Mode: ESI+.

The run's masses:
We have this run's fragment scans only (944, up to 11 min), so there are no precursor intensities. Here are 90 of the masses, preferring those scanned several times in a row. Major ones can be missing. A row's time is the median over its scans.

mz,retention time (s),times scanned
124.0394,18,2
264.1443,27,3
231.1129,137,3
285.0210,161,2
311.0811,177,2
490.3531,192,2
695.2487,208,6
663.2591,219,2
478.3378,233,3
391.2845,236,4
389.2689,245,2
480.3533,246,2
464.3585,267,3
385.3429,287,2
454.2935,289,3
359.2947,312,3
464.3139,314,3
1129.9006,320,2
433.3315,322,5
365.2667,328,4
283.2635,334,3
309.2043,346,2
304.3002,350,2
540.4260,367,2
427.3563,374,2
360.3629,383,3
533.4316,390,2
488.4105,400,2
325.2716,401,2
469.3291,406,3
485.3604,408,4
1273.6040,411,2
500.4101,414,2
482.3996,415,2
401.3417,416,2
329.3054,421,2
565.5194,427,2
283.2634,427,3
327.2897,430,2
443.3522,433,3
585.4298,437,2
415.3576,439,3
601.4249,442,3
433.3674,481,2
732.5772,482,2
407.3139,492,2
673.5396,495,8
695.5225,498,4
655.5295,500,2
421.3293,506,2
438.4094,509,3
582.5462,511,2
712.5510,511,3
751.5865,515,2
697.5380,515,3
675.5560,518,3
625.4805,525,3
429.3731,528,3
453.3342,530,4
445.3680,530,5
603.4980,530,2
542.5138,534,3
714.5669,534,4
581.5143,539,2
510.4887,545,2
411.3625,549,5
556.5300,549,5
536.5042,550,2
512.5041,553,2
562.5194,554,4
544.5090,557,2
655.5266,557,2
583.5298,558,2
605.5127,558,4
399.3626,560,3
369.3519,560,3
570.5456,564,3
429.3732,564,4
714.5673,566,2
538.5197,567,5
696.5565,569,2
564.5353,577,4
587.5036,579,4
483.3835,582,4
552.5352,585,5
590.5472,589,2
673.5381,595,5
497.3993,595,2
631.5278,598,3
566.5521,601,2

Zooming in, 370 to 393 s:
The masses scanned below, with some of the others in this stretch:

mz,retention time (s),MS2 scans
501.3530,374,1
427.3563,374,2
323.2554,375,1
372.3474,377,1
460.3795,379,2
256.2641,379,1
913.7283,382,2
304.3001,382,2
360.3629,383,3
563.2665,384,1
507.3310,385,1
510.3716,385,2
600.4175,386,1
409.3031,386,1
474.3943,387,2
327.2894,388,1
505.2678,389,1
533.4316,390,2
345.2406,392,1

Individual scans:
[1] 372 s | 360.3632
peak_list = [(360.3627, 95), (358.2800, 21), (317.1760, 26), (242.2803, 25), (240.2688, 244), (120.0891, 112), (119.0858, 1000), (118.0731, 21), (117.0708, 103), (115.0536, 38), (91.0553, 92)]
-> Best ion formula, uncertain: C25H46N+. This scan alone may not settle the call. Confidence 0.75.
Assigned peaks:
- 117.0708 C9H9+
- 119.0858 C9H11+
- 240.2688 C16H34N+
- 360.3627 C25H46N+ precursor

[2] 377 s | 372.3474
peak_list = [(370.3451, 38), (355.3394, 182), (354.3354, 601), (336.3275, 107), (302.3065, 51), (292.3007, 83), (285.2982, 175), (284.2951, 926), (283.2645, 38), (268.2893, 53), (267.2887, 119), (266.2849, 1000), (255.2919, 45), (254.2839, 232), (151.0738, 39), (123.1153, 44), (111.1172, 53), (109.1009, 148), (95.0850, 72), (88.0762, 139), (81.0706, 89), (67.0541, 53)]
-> Probably Cer 22:0;O2, C22H45NO3, as [M+H]+. Confidence 0.81.
Assigned peaks:
- 67.0541 C5H7+
- 81.0706 C6H9+
- 88.0762 C4H10NO+
- 95.0850 C7H11+
- 109.1009 C8H13+
- 111.1172 C8H15+
- 254.2839 C17H36N+
- 266.2849 C18H36N+
- 284.2951 C18H38NO+ (loss of C4H8O2)
- 292.3007 C20H38N+
- 302.3065 C18H40NO2+ (loss of C4H6O)

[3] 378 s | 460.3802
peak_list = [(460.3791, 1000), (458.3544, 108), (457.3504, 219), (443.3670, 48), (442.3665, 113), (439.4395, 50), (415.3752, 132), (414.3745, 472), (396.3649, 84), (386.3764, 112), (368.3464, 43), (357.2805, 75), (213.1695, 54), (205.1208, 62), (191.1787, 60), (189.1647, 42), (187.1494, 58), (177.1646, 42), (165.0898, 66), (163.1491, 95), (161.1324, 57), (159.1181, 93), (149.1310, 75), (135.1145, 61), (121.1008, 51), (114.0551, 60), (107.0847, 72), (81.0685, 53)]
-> Mass differences fit CH2O2 to 414.3745, CH2O2 + H2O to 396.3649. Small ions: 161.1324 C12H17+, 121.1008 C9H13+, 114.0551 C5H8NO2+. No formula scored well. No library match.

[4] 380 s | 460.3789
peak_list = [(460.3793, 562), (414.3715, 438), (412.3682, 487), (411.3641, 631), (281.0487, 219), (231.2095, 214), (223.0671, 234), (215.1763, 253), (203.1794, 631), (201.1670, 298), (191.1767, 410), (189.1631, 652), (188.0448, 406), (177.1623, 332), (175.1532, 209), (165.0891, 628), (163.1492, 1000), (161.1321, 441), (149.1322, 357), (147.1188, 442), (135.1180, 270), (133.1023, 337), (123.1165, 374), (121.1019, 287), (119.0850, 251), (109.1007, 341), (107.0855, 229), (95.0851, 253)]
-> Best ion formula, uncertain: C29H50NO3+.

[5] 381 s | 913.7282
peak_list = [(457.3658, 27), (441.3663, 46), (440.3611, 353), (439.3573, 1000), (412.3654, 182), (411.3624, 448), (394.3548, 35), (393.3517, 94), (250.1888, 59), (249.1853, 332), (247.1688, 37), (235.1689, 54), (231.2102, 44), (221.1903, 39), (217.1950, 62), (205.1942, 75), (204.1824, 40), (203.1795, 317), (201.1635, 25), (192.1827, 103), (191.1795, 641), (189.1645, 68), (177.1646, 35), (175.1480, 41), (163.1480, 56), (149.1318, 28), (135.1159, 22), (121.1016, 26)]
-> Ion formula C60H97O6+; adduct and structure open. Confidence 0.96.
Assigned peaks:
- 163.1480 C12H19+
- 175.1480 C13H19+
- 189.1645 C14H21+
- 191.1795 C14H23+
- 203.1795 C15H23+
- 205.1942 C15H25+
- 217.1950 C16H25+
- 231.2102 C17H27+
- 235.1689 C15H23O2+
- 249.1853 C16H25O2+
- 393.3517 C29H45+
- 411.3624 C29H47O+
- 439.3573 C30H47O2+

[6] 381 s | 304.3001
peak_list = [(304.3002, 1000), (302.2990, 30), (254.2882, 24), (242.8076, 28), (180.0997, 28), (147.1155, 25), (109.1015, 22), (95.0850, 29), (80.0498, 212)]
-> Ion formula C21H38N+; adduct and structure open. Confidence 1.00. Class: Pyridines and derivatives.
Assigned peaks:
- 80.0498 C5H6N+
- 95.0850 C7H11+
- 109.1015 C8H13+
- 304.3002 C21H38N+ precursor

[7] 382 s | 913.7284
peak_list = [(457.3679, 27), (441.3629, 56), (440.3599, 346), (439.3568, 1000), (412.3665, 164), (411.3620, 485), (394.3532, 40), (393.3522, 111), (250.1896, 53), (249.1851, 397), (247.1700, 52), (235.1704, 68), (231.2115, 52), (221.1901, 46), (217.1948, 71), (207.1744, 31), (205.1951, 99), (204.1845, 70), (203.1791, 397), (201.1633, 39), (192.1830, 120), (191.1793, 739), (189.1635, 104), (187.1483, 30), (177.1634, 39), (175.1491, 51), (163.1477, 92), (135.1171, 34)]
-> Ion formula C60H97O6+; adduct and structure open. Confidence 0.96.
Assigned peaks:
- 163.1477 C12H19+
- 175.1491 C13H19+
- 189.1635 C14H21+
- 191.1793 C14H23+
- 203.1791 C15H23+
- 205.1951 C15H25+
- 217.1948 C16H25+
- 221.1901 C15H25O+
- 231.2115 C17H27+
- 247.1700 C16H23O2+
- 249.1851 C16H25O2+
- 393.3522 C29H45+
- 411.3620 C29H47O+
- 439.3568 C30H47O2+

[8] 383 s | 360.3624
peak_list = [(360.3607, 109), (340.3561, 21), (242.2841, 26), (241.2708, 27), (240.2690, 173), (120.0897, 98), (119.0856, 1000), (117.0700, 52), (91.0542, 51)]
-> Tentatively (4-ethylphenyl)methyl-dimethyl-tetradecylazanium, CCCCCCCCCCCCCC[N+](C)(C)Cc1ccc(CC)cc1 or a related isomer (C25H46N, [M]+). Confidence 0.62. Class: Benzene and substituted derivatives.
Assigned peaks:
- 91.0542 C7H7+
- 117.0700 C9H9+
- 119.0856 C9H11+
- 240.2690 C16H34N+
- 360.3607 C25H46N+ precursor

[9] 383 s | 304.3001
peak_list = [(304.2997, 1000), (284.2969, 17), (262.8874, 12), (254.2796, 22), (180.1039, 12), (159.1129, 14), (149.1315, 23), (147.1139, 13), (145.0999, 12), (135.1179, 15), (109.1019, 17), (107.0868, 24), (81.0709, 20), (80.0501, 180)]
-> Ion formula C21H38N+; adduct and structure open. Confidence 0.94. Class: Pyridines and derivatives.
Assigned peaks:
- 80.0501 C5H6N+
- 109.1019 C8H13+
- 304.2997 C21H38N+ precursor

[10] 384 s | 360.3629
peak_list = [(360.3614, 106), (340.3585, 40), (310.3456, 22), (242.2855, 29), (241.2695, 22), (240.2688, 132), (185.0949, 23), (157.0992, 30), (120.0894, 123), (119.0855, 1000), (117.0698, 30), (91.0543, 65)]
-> Tentatively (4-ethylphenyl)methyl-dimethyl-tetradecylazanium, CCCCCCCCCCCCCC[N+](C)(C)Cc1ccc(CC)cc1 or a related isomer (C25H46N, [M]+). Confidence 0.61. Class: Benzene and substituted derivatives.
Assigned peaks:
- 91.0543 C7H7+
- 119.0855 C9H11+
- 240.2688 C16H34N+
- 360.3614 C25H46N+ precursor

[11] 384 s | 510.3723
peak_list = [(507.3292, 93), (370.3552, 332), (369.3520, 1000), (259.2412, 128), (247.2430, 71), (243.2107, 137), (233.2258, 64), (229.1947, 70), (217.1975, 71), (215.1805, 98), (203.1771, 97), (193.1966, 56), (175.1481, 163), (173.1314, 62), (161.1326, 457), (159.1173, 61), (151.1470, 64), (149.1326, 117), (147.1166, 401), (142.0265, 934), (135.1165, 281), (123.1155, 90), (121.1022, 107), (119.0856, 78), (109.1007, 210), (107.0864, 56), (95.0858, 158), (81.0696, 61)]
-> Level 2: C29H52NO4P | [M+H]+ | CC(C)CCCC(C)C1CCC2C3CC=C4CC(OP(=O)(O)OCCN)CCC4(C)C3CCC12C Isomers are not excluded.
Assigned peaks:
- 81.0696 C6H9+
- 95.0858 C7H11+
- 107.0864 C8H11+
- 109.1007 C8H13+
- 119.0856 C9H11+
- 121.1022 C9H13+
- 135.1165 C10H15+
- 142.0265 C2H9NO4P+
- 147.1166 C11H15+
- 149.1326 C11H17+
- 159.1173 C12H15+
- 161.1326 C12H17+
- 175.1481 C13H19+
- 229.1947 C17H25+
- 233.2258 C17H29+
- 243.2107 C18H27+
- 247.2430 C18H31+
- 259.2412 C19H31+
- 369.3520 C27H45+ (*C1CCC2(C)C(=CCC3C2CCC2(C)C(C(C)CCCC(C)C)CCC32)C1)

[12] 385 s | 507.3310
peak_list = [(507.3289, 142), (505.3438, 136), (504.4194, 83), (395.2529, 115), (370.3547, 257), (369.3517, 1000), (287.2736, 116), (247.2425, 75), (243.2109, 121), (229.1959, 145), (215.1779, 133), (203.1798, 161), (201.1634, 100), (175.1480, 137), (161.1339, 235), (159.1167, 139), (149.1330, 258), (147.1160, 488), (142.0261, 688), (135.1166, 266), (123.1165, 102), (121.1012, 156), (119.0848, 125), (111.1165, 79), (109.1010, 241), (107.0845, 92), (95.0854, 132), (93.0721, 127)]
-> Small ions: 159.1167 C12H15+, 135.1166 C10H15+, 123.1165 C9H15+, 121.1012 C9H13+, 111.1165 C8H15+, 109.1010 C8H13+, 95.0854 C7H11+. No formula scored well. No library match.

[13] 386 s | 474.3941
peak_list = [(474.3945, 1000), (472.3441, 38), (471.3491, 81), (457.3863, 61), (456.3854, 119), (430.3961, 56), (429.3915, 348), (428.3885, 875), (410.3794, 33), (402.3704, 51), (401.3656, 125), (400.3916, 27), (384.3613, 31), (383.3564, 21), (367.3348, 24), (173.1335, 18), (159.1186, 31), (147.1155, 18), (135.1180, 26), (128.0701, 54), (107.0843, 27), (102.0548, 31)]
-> Ion formula C30H52NO3+; adduct and structure open. Confidence 0.97.
Chance of each structure for C30H51NO3 [M+H]+:
- CC(C)CCCC(C)C1CCC2C3CC=C4CC(NC(CO)C(=O)O)CCC4(C)C3CCC12C (0.07)
- CC(C)CCCC(C)C1CCC2C3CCC4CC(C(=O)NCC(=O)O)CCC4(C)C3CCC12C (in silico) (0.04)
- CC(C)CCCC(C)C1CCC2C3C(=O)CC4CC(NC(C)C(=O)O)CCC4(C)C3CCC12C (in silico) (0.03)
- not listed (0.86)
Assigned peaks:
- 128.0701 C6H10NO2+
- 401.3656 C27H47NO+•
- 428.3885 C29H50NO+ (loss of CH2O2)
- 474.3945 C30H52NO3+ precursor

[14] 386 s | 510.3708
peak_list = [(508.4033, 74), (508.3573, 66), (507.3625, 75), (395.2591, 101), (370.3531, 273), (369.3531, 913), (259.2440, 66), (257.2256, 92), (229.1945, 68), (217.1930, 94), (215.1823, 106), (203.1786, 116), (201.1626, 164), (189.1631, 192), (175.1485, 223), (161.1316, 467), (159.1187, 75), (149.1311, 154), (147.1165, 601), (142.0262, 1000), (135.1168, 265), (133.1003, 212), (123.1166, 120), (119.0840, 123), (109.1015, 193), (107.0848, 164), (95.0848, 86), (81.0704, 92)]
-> Level 2: C29H52NO4P | [M+H]+ | CC(C)CCCC(C)C1CCC2C3CC=C4CC(OP(=O)(O)OCCN)CCC4(C)C3CCC12C.
Assigned peaks:
- 81.0704 C6H9+
- 95.0848 C7H11+
- 107.0848 C8H11+
- 109.1015 C8H13+
- 123.1166 C9H15+
- 133.1003 C10H13+
- 135.1168 C10H15+
- 142.0262 C2H9NO4P+
- 147.1165 C11H15+
- 161.1316 C12H17+
- 175.1485 C13H19+
- 189.1631 C14H21+
- 203.1786 C15H23+
- 229.1945 C17H25+
- 257.2256 C19H29+

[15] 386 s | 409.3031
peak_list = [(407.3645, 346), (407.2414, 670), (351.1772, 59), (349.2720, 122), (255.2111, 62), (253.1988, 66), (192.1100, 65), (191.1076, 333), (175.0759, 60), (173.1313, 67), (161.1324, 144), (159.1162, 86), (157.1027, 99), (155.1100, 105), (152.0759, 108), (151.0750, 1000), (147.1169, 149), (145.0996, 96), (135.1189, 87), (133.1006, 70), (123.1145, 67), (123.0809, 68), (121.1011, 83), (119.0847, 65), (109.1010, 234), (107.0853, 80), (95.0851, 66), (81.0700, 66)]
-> Small ions: 161.1324 C12H17+, 147.1169 C11H15+, 123.0809 C8H11O+, 121.1011 C9H13+, 109.1010 C8H13+, 107.0853 C8H11+, 95.0851 C7H11+, 81.0700 C6H9+. No formula scored well. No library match.

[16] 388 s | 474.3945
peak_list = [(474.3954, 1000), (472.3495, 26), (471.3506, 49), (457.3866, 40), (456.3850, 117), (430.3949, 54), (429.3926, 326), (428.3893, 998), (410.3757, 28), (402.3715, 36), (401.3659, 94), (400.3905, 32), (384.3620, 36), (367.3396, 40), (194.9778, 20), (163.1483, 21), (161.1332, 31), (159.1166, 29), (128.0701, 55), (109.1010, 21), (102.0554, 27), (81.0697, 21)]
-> Ion formula C30H52NO3+; adduct and structure open. Confidence 0.97.
Chance of each structure for C30H51NO3 [M+H]+:
- CC(C)CCCC(C)C1CCC2C3CC=C4CC(NC(CO)C(=O)O)CCC4(C)C3CCC12C (0.07)
- CC(C)CCCC(C)C1CCC2C3CCC4CC(C(=O)NCC(=O)O)CCC4(C)C3CCC12C (in silico) (0.04)
- CC(C)CCCC(C)C1CCC2C3C(=O)CC4CC(NC(C)C(=O)O)CCC4(C)C3CCC12C (in silico) (0.03)
- not listed (0.86)
Assigned peaks:
- 128.0701 C6H10NO2+
- 428.3893 C29H50NO+ (loss of CH2O2)
- 456.3850 C30H50NO2+ (loss of H2O)
- 474.3954 C30H52NO3+ precursor

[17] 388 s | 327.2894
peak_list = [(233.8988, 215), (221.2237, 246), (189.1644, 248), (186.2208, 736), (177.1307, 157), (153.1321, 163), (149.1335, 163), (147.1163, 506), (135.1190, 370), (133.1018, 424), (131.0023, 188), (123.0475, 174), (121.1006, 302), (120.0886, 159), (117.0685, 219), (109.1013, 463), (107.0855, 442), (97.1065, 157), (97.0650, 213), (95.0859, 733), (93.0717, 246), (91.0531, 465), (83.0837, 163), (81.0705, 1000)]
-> Ion formula C20H39O3+; adduct and structure open. Confidence 0.95.
Assigned peaks:
- 81.0705 C6H9+
- 95.0859 C7H11+
- 97.0650 C6H9O+
- 107.0855 C8H11+
- 109.1013 C8H13+
- 121.1006 C9H13+
- 133.1018 C10H13+
- 147.1163 C11H15+
- 149.1335 C11H17+

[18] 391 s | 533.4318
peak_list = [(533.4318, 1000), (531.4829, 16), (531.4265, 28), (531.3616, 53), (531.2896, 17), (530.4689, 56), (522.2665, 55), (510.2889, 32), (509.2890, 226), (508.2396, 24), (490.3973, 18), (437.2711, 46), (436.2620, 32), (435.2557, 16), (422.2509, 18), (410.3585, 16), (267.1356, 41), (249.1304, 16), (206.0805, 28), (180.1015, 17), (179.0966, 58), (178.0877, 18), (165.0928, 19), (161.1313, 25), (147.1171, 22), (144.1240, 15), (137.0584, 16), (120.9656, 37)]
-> Small ions: 147.1171 C11H15+, 144.1240 C5H14N5+. No formula scored well. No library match.

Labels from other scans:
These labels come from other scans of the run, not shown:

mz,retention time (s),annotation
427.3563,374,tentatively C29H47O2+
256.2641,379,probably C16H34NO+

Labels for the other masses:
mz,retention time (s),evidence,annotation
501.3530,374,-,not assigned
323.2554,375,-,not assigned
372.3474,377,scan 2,"likely Cer 22:0;O2, C22H45NO3 [M+H]+"
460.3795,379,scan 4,tentatively C29H50NO3+
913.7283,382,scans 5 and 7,C60H97O6+
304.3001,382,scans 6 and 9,C21H38N+
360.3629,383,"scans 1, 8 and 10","tentatively (4-ethylphenyl)methyl-dimethyl-tetradecylazanium or an isomer, C25H46N [M]+, usually a lab contaminant"
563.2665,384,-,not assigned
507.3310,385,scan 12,not assigned
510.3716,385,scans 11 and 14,"putatively CC(C)CCCC(C)C1CCC2C3CC=C4CC(OP(=O)(O)OCCN)CCC4(C)C3CCC12C, C29H52NO4P [M+H]+"
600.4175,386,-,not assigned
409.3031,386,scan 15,not assigned
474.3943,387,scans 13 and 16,C30H52NO3+
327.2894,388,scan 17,C20H39O3+
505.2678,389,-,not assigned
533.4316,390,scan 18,not assigned
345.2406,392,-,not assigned